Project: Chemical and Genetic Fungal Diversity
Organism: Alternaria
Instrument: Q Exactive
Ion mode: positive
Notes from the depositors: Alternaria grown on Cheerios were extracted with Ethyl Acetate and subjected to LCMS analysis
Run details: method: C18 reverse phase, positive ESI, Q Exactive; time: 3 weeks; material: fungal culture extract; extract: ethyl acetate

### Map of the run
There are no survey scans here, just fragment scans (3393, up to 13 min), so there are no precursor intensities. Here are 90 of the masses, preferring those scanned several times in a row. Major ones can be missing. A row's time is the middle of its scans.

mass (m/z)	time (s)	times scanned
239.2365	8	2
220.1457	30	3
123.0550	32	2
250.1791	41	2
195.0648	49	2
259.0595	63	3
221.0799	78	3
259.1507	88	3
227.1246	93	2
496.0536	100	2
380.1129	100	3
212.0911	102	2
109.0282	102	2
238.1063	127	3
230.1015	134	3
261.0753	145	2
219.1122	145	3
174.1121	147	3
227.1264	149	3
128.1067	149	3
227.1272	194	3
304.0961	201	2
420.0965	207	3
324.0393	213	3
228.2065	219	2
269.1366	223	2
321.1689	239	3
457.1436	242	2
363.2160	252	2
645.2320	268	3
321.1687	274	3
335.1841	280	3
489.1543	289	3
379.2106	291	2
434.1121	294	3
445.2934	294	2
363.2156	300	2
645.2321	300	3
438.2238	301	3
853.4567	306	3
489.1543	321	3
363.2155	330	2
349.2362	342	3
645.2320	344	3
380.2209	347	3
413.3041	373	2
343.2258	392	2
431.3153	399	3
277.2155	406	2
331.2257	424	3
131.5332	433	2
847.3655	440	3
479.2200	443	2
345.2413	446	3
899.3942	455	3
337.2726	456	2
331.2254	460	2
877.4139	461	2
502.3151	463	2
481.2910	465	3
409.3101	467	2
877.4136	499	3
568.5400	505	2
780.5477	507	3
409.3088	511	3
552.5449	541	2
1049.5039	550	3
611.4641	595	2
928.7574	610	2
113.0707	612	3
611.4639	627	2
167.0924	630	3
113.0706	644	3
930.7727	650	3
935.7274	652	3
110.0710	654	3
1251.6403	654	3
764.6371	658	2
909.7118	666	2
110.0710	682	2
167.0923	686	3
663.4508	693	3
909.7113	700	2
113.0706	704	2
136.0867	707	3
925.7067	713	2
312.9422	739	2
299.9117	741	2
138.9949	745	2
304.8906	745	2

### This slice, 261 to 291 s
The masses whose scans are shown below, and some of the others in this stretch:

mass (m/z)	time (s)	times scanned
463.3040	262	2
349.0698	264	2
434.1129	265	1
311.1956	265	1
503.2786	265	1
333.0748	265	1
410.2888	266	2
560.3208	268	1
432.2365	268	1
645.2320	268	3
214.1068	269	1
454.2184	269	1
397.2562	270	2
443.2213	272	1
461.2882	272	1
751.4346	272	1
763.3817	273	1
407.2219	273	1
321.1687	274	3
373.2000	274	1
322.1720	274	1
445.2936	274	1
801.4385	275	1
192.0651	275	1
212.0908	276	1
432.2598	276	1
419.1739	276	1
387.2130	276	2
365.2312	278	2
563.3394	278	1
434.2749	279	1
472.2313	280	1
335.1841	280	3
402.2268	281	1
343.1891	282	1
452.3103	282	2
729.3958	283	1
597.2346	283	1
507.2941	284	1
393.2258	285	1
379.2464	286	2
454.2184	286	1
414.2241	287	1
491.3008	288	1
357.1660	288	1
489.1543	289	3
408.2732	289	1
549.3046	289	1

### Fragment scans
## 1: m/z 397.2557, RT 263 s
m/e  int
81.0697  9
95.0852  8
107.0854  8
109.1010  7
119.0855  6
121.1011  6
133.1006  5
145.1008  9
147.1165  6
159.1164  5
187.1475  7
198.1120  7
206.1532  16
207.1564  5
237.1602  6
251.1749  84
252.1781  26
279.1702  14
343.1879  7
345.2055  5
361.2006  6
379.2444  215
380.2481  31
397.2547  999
C20H38NaO6+; most likely C20H38O6 as [M+Na]+. No structure assigned. Likely class: Prenol lipids.
Peaks: 81.0697 C6H9+; 145.1008 C11H13+; 379.2444 C20H36NaO5+ loss of H2O; 397.2547 C20H38NaO6+ (precursor)

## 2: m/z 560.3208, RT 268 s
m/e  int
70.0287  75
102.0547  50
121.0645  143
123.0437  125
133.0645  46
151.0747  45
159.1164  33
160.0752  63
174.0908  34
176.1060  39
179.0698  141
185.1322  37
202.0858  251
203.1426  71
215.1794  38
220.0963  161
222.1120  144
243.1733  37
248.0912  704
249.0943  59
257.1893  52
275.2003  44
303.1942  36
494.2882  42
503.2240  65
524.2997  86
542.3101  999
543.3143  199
C31H46NO8+; most likely C31H45NO8 as [M+H]+. No structure assigned.
Peaks: 70.0287 C3H4NO+; 102.0547 C4H8NO2+; 121.0645 C8H9O+; 123.0437 C7H7O2+; 133.0645 C9H9O+; 151.0747 C9H11O2+; 160.0752 C10H10NO+; 179.0698 C10H11O3+; 202.0858 C12H12NO2+; 203.1426 C14H19O+; 220.0963 C12H14NO3+; 222.1120 C12H16NO3+; 248.0912 C13H14NO4+; 257.1893 C18H25O+; 275.2003 C18H27O2+; 494.2882 C30H40NO5+; 524.2997 C31H42NO6+ loss of 2 H2O; 542.3101 C31H44NO7+ loss of H2O

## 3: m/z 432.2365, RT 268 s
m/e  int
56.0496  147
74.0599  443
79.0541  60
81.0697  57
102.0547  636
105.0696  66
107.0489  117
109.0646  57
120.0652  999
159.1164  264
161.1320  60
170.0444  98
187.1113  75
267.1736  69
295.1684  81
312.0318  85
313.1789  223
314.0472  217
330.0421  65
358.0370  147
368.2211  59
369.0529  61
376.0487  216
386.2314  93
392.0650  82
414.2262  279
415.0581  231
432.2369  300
Best ion formula, uncertain: C24H34NO6+.
Peaks: 56.0496 C3H6N+; 74.0599 C3H8NO+; 79.0541 C6H7+; 81.0697 C6H9+; 102.0547 C4H8NO2+; 105.0696 C8H9+; 107.0489 C7H7O+; 109.0646 C7H9O+; 120.0652 C4H10NO3+; 159.1164 C12H15+; 161.1320 C12H17+; 170.0444 C7H8NO4+; 187.1113 C13H15O+; 267.1736 C19H23O+ loss of C5H11NO5; 295.1684 C20H23O2+ loss of C4H11NO4; 313.1789 C20H25O3+ loss of C4H9NO3; 368.2211 C23H30NO3+ loss of CH2O2 + H2O; 386.2314 C23H32NO4+ loss of CH2O2; 414.2262 C24H32NO5+ loss of H2O; 432.2369 C24H34NO6+ (precursor)

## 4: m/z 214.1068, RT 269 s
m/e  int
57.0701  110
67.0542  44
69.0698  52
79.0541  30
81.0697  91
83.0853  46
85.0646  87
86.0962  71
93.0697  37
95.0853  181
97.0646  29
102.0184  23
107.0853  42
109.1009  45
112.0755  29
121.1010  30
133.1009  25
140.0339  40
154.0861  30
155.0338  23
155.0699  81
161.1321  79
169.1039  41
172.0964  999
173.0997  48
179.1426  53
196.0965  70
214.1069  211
Composition C10H16NO4+; not identified further.
Peaks: 57.0701 C4H9+ loss of C6H7NO4; 67.0542 C5H7+ loss of C5H9NO4; 69.0698 C5H9+ loss of C5H7NO4; 81.0697 C6H9+ loss of C4H7NO4; 83.0853 C6H11+ loss of C4H5NO4; 85.0646 C5H9O+ loss of C5H7NO3; 86.0962 C5H12N+ loss of C5H4O4; 95.0853 C7H11+ loss of C3H5NO4; 107.0853 C8H11+ loss of C2H5NO4; 109.1009 C8H13+ loss of C2H3NO4; 155.0699 C8H11O3+ loss of C2H5NO; 172.0964 C8H14NO3+ loss of C2H2O; 196.0965 C10H14NO3+ loss of H2O; 214.1069 C10H16NO4+ (precursor)

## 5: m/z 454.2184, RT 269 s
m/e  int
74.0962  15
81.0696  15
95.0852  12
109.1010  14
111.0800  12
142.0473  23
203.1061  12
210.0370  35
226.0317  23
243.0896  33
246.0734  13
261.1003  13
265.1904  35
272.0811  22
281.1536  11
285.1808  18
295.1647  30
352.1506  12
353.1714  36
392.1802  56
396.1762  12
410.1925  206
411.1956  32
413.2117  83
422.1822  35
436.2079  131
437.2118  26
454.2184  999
C24H33NNaO6+; most likely C24H33NO6 as [M+Na]+. No structure assigned.
Peaks: 74.0962 C4H12N+; 81.0696 C6H9+; 95.0852 C7H11+; 109.1010 C8H13+; 111.0800 C7H11O+; 142.0473 C4H9NNaO3+; 203.1061 C13H15O2+; 210.0370 C7H9NNaO5+; 226.0317 C7H9NNaO6+; 246.0734 C11H13NNaO4+; 281.1536 C19H21O2+ loss of C5H12NNaO4; 285.1808 C17H26NaO2+ loss of C7H7NO4; 352.1506 C19H23NNaO4+ loss of C5H10O2; 353.1714 C20H26NaO4+ loss of C4H7NO2; 396.1762 C21H27NNaO5+ loss of C3H6O; 410.1925 C22H29NNaO5+ loss of C2H4O; 436.2079 C24H31NNaO5+ loss of H2O; 454.2184 C24H33NNaO6+ (precursor)

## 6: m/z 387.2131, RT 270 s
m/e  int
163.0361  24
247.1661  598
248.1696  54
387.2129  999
C21H32NaO5+; most likely C21H32O5 as [M+Na]+. No structure assigned.
Possible structures for C21H32O5 [M+Na]+ (probability): Talarolutin B, CC1CC(=O)C2=C(O1)OC1(C)CCC3C(C)(C)C(O)CC(O)C3(C)C1C2: 22%; Tricycloalternarene 6a, CC(CCC(O)C(C)(C)O)C1=CCC2(C)OC3=C(CC12)C(=O)CCC3O: 11%; Tricycloalternarene E, CC(CO)CCCC(C)C1=CCC2(C)OC3=C(CC12O)C(=O)C(O)CC3: 11%; Tricycloalternarene 6b, CC(CCC(O)C(C)(C)O)C1=CCC2(C)OC3=C(CC12)C(=O)C(O)CC3: 8%; something else: 48%
Peaks: 247.1661 C14H24NaO2+ loss of C7H8O3; 387.2129 C21H32NaO5+ (precursor)

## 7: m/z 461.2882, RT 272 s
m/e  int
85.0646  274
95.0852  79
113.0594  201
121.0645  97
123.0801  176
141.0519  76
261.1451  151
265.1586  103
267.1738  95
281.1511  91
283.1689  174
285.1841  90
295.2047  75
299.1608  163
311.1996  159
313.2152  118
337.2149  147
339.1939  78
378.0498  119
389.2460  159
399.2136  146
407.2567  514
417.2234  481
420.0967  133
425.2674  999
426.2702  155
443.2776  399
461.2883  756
Composition C27H41O6+; not identified further.
Peaks: 85.0646 C5H9O+; 95.0852 C7H11+; 113.0594 C6H9O2+; 121.0645 C8H9O+; 123.0801 C8H11O+; 267.1738 C19H23O+ loss of C8H18O5; 283.1689 C19H23O2+ loss of C8H18O4; 285.1841 C19H25O2+ loss of C8H16O4; 295.2047 C21H27O+ loss of C6H14O5; 311.1996 C21H27O2+ loss of C6H14O4; 313.2152 C21H29O2+ loss of C6H12O4; 389.2460 C27H33O2+; 407.2567 C27H35O3+ loss of 3 H2O; 425.2674 C27H37O4+ loss of 2 H2O; 443.2776 C27H39O5+ loss of H2O; 461.2883 C27H41O6+ (precursor)

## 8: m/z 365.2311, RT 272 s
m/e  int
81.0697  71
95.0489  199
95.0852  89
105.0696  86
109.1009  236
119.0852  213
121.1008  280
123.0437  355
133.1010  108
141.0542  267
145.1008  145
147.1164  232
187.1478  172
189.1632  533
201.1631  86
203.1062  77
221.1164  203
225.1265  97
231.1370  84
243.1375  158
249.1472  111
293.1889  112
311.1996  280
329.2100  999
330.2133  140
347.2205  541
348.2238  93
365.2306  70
Appears at about the same time as scan 6, and together they fit one molecule, C21H32O5, as [M+Na]+ there and [M+H]+ here. The ion is then C21H33O5+.
Peaks: 81.0697 C6H9+; 95.0489 C6H7O+; 95.0852 C7H11+; 105.0696 C8H9+; 109.1009 C8H13+; 119.0852 C9H11+; 121.1008 C9H13+; 123.0437 C7H7O2+; 133.1010 C10H13+; 141.0542 C7H9O3+; 145.1008 C11H13+; 147.1164 C11H15+; 187.1478 C14H19+ loss of C7H14O5; 189.1632 C14H21+ loss of C7H12O5; 201.1631 C15H21+ loss of C6H12O5; 203.1062 C13H15O2+ loss of C8H18O3; 221.1164 C13H17O3+ loss of C8H16O2; 231.1370 C15H19O2+ loss of C6H14O3; 249.1472 C15H21O3+ loss of C6H12O2; 293.1889 C21H25O+; 311.1996 C21H27O2+ loss of 3 H2O; 329.2100 C21H29O3+ loss of 2 H2O; 347.2205 C21H31O4+ loss of H2O; 365.2306 C21H33O5+ (precursor)

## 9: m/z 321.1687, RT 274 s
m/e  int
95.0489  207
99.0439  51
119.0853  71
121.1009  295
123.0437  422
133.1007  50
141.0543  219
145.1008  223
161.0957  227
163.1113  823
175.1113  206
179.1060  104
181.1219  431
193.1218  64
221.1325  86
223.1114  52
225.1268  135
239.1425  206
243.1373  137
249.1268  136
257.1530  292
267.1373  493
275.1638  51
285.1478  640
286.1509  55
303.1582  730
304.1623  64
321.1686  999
C18H25O5+; most likely C18H24O5 as [M+H]+. No structure assigned.
Possible structures for C18H24O5 [M+H]+ (probability): CC12CCC3C(CCC4(O)C(O)C(=O)C=CC34O)C1CCC2=O: 4%; Tricycloalternarene L, CC(CCC(=O)O)C1=CCC2(C)OC3=C(CC12)C(=O)CCC3O: 3%; Tricycloalternarene a, CC(CCC(=O)O)C1=CCC2(C)OC3=C(CC12)C(=O)C(O)CC3: 3%; something else: 90%
Peaks: 95.0489 C6H7O+; 99.0439 C5H7O2+; 119.0853 C9H11+; 121.1009 C9H13+; 123.0437 C7H7O2+ loss of C11H18O3; 133.1007 C10H13+ loss of C8H12O5; 141.0543 C7H9O3+ loss of C11H16O2; 145.1008 C11H13+ loss of C7H12O5; 161.0957 C11H13O+ loss of C7H12O4; 163.1113 C11H15O+ loss of C7H10O4; 175.1113 C12H15O+ loss of C6H10O4; 179.1060 C11H15O2+ loss of C7H10O3; 181.1219 C11H17O2+ loss of C7H8O3; 193.1218 C12H17O2+ loss of C6H8O3; 221.1325 C17H17+; 223.1114 C16H15O+; 225.1268 C16H17O+; 239.1425 C17H19O+; 243.1373 C16H19O2+ loss of C2H6O3; 249.1268 C18H17O+; 257.1530 C17H21O2+ loss of CH2O2 + H2O; 267.1373 C18H19O2+ loss of 3 H2O; 275.1638 C17H23O3+ loss of CH2O2; 285.1478 C18H21O3+ loss of 2 H2O; 303.1582 C18H23O4+ loss of H2O; 321.1686 C18H25O5+ (precursor)

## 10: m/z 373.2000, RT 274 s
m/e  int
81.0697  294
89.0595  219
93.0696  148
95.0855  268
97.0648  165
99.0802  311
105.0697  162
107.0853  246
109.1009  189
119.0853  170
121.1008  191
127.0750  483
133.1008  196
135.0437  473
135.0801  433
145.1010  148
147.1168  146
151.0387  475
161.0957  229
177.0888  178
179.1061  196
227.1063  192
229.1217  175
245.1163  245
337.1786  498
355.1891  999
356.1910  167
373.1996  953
Composition C22H29O5+; not identified further.
Peaks: 81.0697 C6H9+; 93.0696 C7H9+; 95.0855 C7H11+; 97.0648 C6H9O+; 99.0802 C6H11O+; 105.0697 C8H9+; 107.0853 C8H11+; 109.1009 C8H13+; 119.0853 C9H11+; 121.1008 C9H13+; 127.0750 C7H11O2+; 133.1008 C10H13+; 135.0437 C8H7O2+; 135.0801 C9H11O+; 145.1010 C11H13+; 147.1168 C11H15+; 151.0387 C8H7O3+; 161.0957 C11H13O+; 179.1061 C11H15O2+ loss of C11H14O3; 227.1063 C15H15O2+ loss of C7H14O3; 229.1217 C15H17O2+ loss of C7H12O3; 245.1163 C15H17O3+ loss of C7H12O2; 337.1786 C22H25O3+ loss of 2 H2O; 355.1891 C22H27O4+ loss of H2O; 373.1996 C22H29O5+ (precursor)

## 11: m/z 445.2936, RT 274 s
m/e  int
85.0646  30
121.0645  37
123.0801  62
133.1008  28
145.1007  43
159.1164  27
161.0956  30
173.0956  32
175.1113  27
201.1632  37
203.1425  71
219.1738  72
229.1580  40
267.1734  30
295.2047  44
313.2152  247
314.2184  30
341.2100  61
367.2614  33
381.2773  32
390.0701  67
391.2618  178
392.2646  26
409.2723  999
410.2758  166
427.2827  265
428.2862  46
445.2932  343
Composition C27H41O5+; not identified further.
Peaks: 123.0801 C8H11O+; 145.1007 C11H13+; 203.1425 C14H19O+; 219.1738 C15H23O+; 229.1580 C16H21O+; 295.2047 C21H27O+ loss of C6H14O4; 313.2152 C21H29O2+ loss of C6H12O3; 341.2100 C22H29O3+ loss of C5H12O2; 391.2618 C27H35O2+ loss of 3 H2O; 409.2723 C27H37O3+ loss of 2 H2O; 427.2827 C27H39O4+ loss of H2O; 445.2932 C27H41O5+ (precursor)

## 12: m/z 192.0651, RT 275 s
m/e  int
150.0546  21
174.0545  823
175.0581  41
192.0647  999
Composition C10H10NO3+; not identified further.
Peaks: 174.0545 C10H8NO2+ loss of H2O; 192.0647 C10H10NO3+ (precursor)

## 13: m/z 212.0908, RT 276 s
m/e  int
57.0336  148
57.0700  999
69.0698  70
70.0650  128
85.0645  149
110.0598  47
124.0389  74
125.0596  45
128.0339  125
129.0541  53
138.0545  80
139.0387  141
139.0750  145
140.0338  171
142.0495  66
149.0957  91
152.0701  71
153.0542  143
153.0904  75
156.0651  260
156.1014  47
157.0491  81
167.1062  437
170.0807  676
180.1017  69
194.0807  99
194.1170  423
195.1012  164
Composition C10H14NO4+; not identified further. A better scan would help confirm this.
Peaks: 57.0336 C3H5O+ loss of C7H9NO3; 57.0700 C4H9+ loss of C6H5NO4; 69.0698 C5H9+ loss of C5H5NO4; 70.0650 C4H8N+ loss of C6H6O4; 85.0645 C5H9O+ loss of C5H5NO3; 110.0598 C6H8NO+ loss of C4H6O3; 124.0389 C6H6NO2+ loss of C4H8O2; 125.0596 C7H9O2+ loss of C3H5NO2; 128.0339 C5H6NO3+ loss of C5H8O; 129.0541 C6H9O3+ loss of C4H5NO; 138.0545 C7H8NO2+ loss of C3H6O2; 139.0387 C7H7O3+ loss of C3H7NO; 139.0750 C8H11O2+ loss of C2H3NO2; 140.0338 C6H6NO3+ loss of C4H8O; 142.0495 C6H8NO3+ loss of C4H6O; 152.0701 C8H10NO2+ loss of C2H4O2; 153.0542 C8H9O3+ loss of C2H5NO; 153.0904 C9H13O2+ loss of CHNO2; 156.0651 C7H10NO3+ loss of C3H4O; 156.1014 C8H14NO2+ loss of C2O2; 157.0491 C7H9O4+ loss of C3H5N; 170.0807 C8H12NO3+ loss of C2H2O; 194.0807 C10H12NO3+ loss of H2O

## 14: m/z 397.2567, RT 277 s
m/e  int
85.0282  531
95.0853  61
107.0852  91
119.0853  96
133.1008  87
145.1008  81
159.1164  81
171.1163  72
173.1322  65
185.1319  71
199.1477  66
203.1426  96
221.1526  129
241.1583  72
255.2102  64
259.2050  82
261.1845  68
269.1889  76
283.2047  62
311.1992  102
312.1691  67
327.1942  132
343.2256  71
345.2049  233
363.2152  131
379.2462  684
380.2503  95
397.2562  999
Composition C22H37O6+; not identified further.
Peaks: 85.0282 C4H5O2+; 95.0853 C7H11+; 107.0852 C8H11+; 119.0853 C9H11+; 133.1008 C10H13+; 145.1008 C11H13+; 159.1164 C12H15+; 171.1163 C13H15+; 173.1322 C13H17+; 185.1319 C14H17+; 199.1477 C15H19+; 203.1426 C14H19O+ loss of C8H18O5; 221.1526 C14H21O2+ loss of C8H16O4; 255.2102 C19H27+; 259.2050 C18H27O+ loss of C4H10O5; 261.1845 C17H25O2+ loss of C5H12O4; 269.1889 C19H25O+; 283.2047 C20H27O+; 311.1992 C21H27O2+; 327.1942 C21H27O3+; 343.2256 C22H31O3+ loss of 3 H2O; 345.2049 C21H29O4+; 363.2152 C21H31O5+; 379.2462 C22H35O5+ loss of H2O; 397.2562 C22H37O6+ (precursor)

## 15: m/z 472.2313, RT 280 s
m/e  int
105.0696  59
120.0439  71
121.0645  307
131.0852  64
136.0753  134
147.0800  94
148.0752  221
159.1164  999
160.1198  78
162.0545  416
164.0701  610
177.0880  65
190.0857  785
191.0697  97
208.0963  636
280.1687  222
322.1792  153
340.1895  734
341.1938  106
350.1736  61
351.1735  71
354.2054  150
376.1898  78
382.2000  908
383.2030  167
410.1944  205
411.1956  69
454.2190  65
Composition C26H34NO7+; not identified further.
Peaks: 105.0696 C8H9+; 120.0439 C7H6NO+; 121.0645 C8H9O+; 131.0852 C10H11+; 136.0753 C8H10NO+; 147.0800 C10H11O+; 148.0752 C9H10NO+; 159.1164 C12H15+; 162.0545 C9H8NO2+; 164.0701 C9H10NO2+; 190.0857 C11H12NO2+; 191.0697 C11H11O3+; 208.0963 C11H14NO3+; 280.1687 C19H22NO+ loss of C7H12O6; 322.1792 C21H24NO2+ loss of C5H10O5; 340.1895 C21H26NO3+ loss of C5H8O4; 350.1736 C22H24NO3+ loss of C4H10O4; 354.2054 C22H28NO3+ loss of C4H6O4; 376.1898 C24H26NO3+; 382.2000 C23H28NO4+ loss of C3H6O3; 410.1944 C24H28NO5+ loss of C2H6O2

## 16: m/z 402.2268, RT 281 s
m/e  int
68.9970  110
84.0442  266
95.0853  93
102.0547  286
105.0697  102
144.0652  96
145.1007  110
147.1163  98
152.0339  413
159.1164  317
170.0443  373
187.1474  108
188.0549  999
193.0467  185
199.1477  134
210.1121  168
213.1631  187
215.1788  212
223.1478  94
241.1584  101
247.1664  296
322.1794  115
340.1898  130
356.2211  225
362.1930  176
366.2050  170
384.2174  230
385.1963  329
C23H32NO5+; most likely C23H31NO5 as [M+H]+. No structure assigned.
Peaks: 68.9970 C3HO2+; 84.0442 C4H6NO+; 95.0853 C7H11+; 102.0547 C4H8NO2+; 105.0697 C8H9+; 144.0652 C6H10NO3+; 145.1007 C11H13+; 147.1163 C11H15+; 152.0339 C7H6NO3+; 159.1164 C12H15+; 170.0443 C7H8NO4+; 187.1474 C14H19+; 188.0549 C7H10NO5+; 199.1477 C15H19+; 210.1121 C11H16NO3+ loss of C12H16O2; 213.1631 C16H21+ loss of C7H11NO5; 215.1788 C16H23+ loss of C7H9NO5; 223.1478 C17H19+ loss of C6H13NO5; 241.1584 C17H21O+ loss of C6H11NO4; 322.1794 C21H24NO2+; 340.1898 C21H26NO3+ loss of C2H6O2; 356.2211 C22H30NO3+ loss of CH2O2; 366.2050 C23H28NO3+ loss of 2 H2O

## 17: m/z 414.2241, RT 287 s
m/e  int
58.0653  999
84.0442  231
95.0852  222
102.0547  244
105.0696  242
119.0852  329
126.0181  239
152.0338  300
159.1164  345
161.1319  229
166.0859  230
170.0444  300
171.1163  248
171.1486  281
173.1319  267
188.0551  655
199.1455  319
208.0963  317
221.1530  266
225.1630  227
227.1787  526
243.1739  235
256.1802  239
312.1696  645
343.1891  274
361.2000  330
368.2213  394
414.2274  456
Formula candidates: C17H37NO8P+, score 0.68; C22H33NNaO5+, score 0.22. The first would be C17H36NO8P as [M+H]+. Under C17H37NO8P+: assigned product ions: 227.1787 C17H23+, 225.1630 C17H21+, 221.1530 C14H21O2+, 208.0963 C11H14NO3+, 188.0551 C7H10NO5+, 173.1319 C13H17+, 171.1163 C13H15+, 170.0444 C7H8NO4+, 166.0859 C9H12NO2+, 161.1319 C12H17+, 159.1164 C12H15+, 152.0338 C7H6NO3+, 126.0181 C5H4NO3+, 119.0852 C9H11+, 105.0696 C8H9+, 102.0547 C4H8NO2+, 95.0852 C7H11+, 84.0442 C4H6NO+, 58.0653 C3H8N+. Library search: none.

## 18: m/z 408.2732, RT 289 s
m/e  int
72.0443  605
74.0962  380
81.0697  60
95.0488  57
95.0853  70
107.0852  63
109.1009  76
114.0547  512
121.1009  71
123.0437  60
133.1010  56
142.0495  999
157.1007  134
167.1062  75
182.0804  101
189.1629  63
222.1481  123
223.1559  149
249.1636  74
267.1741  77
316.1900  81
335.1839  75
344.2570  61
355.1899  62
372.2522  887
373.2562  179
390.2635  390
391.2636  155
Composition C23H38NO5+; not identified further.
Peaks: 72.0443 C3H6NO+; 74.0962 C4H12N+; 81.0697 C6H9+; 95.0488 C6H7O+; 95.0853 C7H11+; 107.0852 C8H11+; 109.1009 C8H13+; 114.0547 C5H8NO2+; 121.1009 C9H13+; 123.0437 C7H7O2+; 133.1010 C10H13+; 142.0495 C6H8NO3+; 157.1007 C12H13+; 167.1062 C10H15O2+; 182.0804 C9H12NO3+; 189.1629 C14H21+; 222.1481 C13H20NO2+ loss of C10H18O3; 223.1559 C13H21NO2+•; 335.1839 C19H27O5+ loss of C4H11N; 344.2570 C22H34NO2+ loss of CH2O2 + H2O; 372.2522 C23H34NO3+ loss of 2 H2O; 390.2635 C23H36NO4+ loss of H2O

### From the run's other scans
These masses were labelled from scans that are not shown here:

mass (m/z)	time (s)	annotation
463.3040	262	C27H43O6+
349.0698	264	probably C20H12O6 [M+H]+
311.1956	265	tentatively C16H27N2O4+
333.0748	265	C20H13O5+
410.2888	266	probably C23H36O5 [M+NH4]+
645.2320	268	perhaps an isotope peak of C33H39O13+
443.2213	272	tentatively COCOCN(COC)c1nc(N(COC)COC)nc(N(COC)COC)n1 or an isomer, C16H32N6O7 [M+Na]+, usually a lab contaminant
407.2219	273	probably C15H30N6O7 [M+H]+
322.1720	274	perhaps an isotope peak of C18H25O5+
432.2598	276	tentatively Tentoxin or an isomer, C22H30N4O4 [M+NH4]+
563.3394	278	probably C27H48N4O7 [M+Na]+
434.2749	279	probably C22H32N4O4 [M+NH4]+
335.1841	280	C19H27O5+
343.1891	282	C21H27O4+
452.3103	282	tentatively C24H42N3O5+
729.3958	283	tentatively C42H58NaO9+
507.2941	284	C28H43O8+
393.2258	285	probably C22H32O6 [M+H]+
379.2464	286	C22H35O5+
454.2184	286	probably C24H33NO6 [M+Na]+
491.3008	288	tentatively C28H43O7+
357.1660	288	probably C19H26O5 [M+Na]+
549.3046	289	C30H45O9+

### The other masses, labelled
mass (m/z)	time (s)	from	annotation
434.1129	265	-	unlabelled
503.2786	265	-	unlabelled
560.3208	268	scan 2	probably C31H45NO8 [M+H]+
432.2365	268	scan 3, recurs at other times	tentatively C24H34NO6+ (perhaps background, or a peak's tail)
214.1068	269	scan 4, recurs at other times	C10H16NO4+ (perhaps background, or a peak's tail)
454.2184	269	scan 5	probably C24H33NO6 [M+Na]+
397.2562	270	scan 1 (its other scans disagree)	probably C20H38O6 [M+Na]+
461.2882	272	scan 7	C27H41O6+
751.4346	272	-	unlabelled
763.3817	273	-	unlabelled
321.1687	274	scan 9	probably C18H24O5 [M+H]+
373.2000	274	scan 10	C22H29O5+
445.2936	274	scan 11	C27H41O5+
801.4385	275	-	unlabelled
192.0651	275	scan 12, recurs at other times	C10H10NO3+ (perhaps background, or a peak's tail)
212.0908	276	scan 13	probably C10H14NO4+
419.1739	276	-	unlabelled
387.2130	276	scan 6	probably C21H32O5 [M+Na]+
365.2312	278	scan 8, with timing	probably [M+H]+ of the molecule that gives 387.2130 (C21H32O5)
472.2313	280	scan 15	C26H34NO7+
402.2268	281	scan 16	probably C23H31NO5 [M+H]+
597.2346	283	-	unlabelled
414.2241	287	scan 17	unlabelled
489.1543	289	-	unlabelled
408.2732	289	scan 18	C23H38NO5+

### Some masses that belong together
- At 276 s, 2 masses probably come from one molecule, C21H32O5: 387.2130 [M+Na]+ and 365.2312 [M+H]+.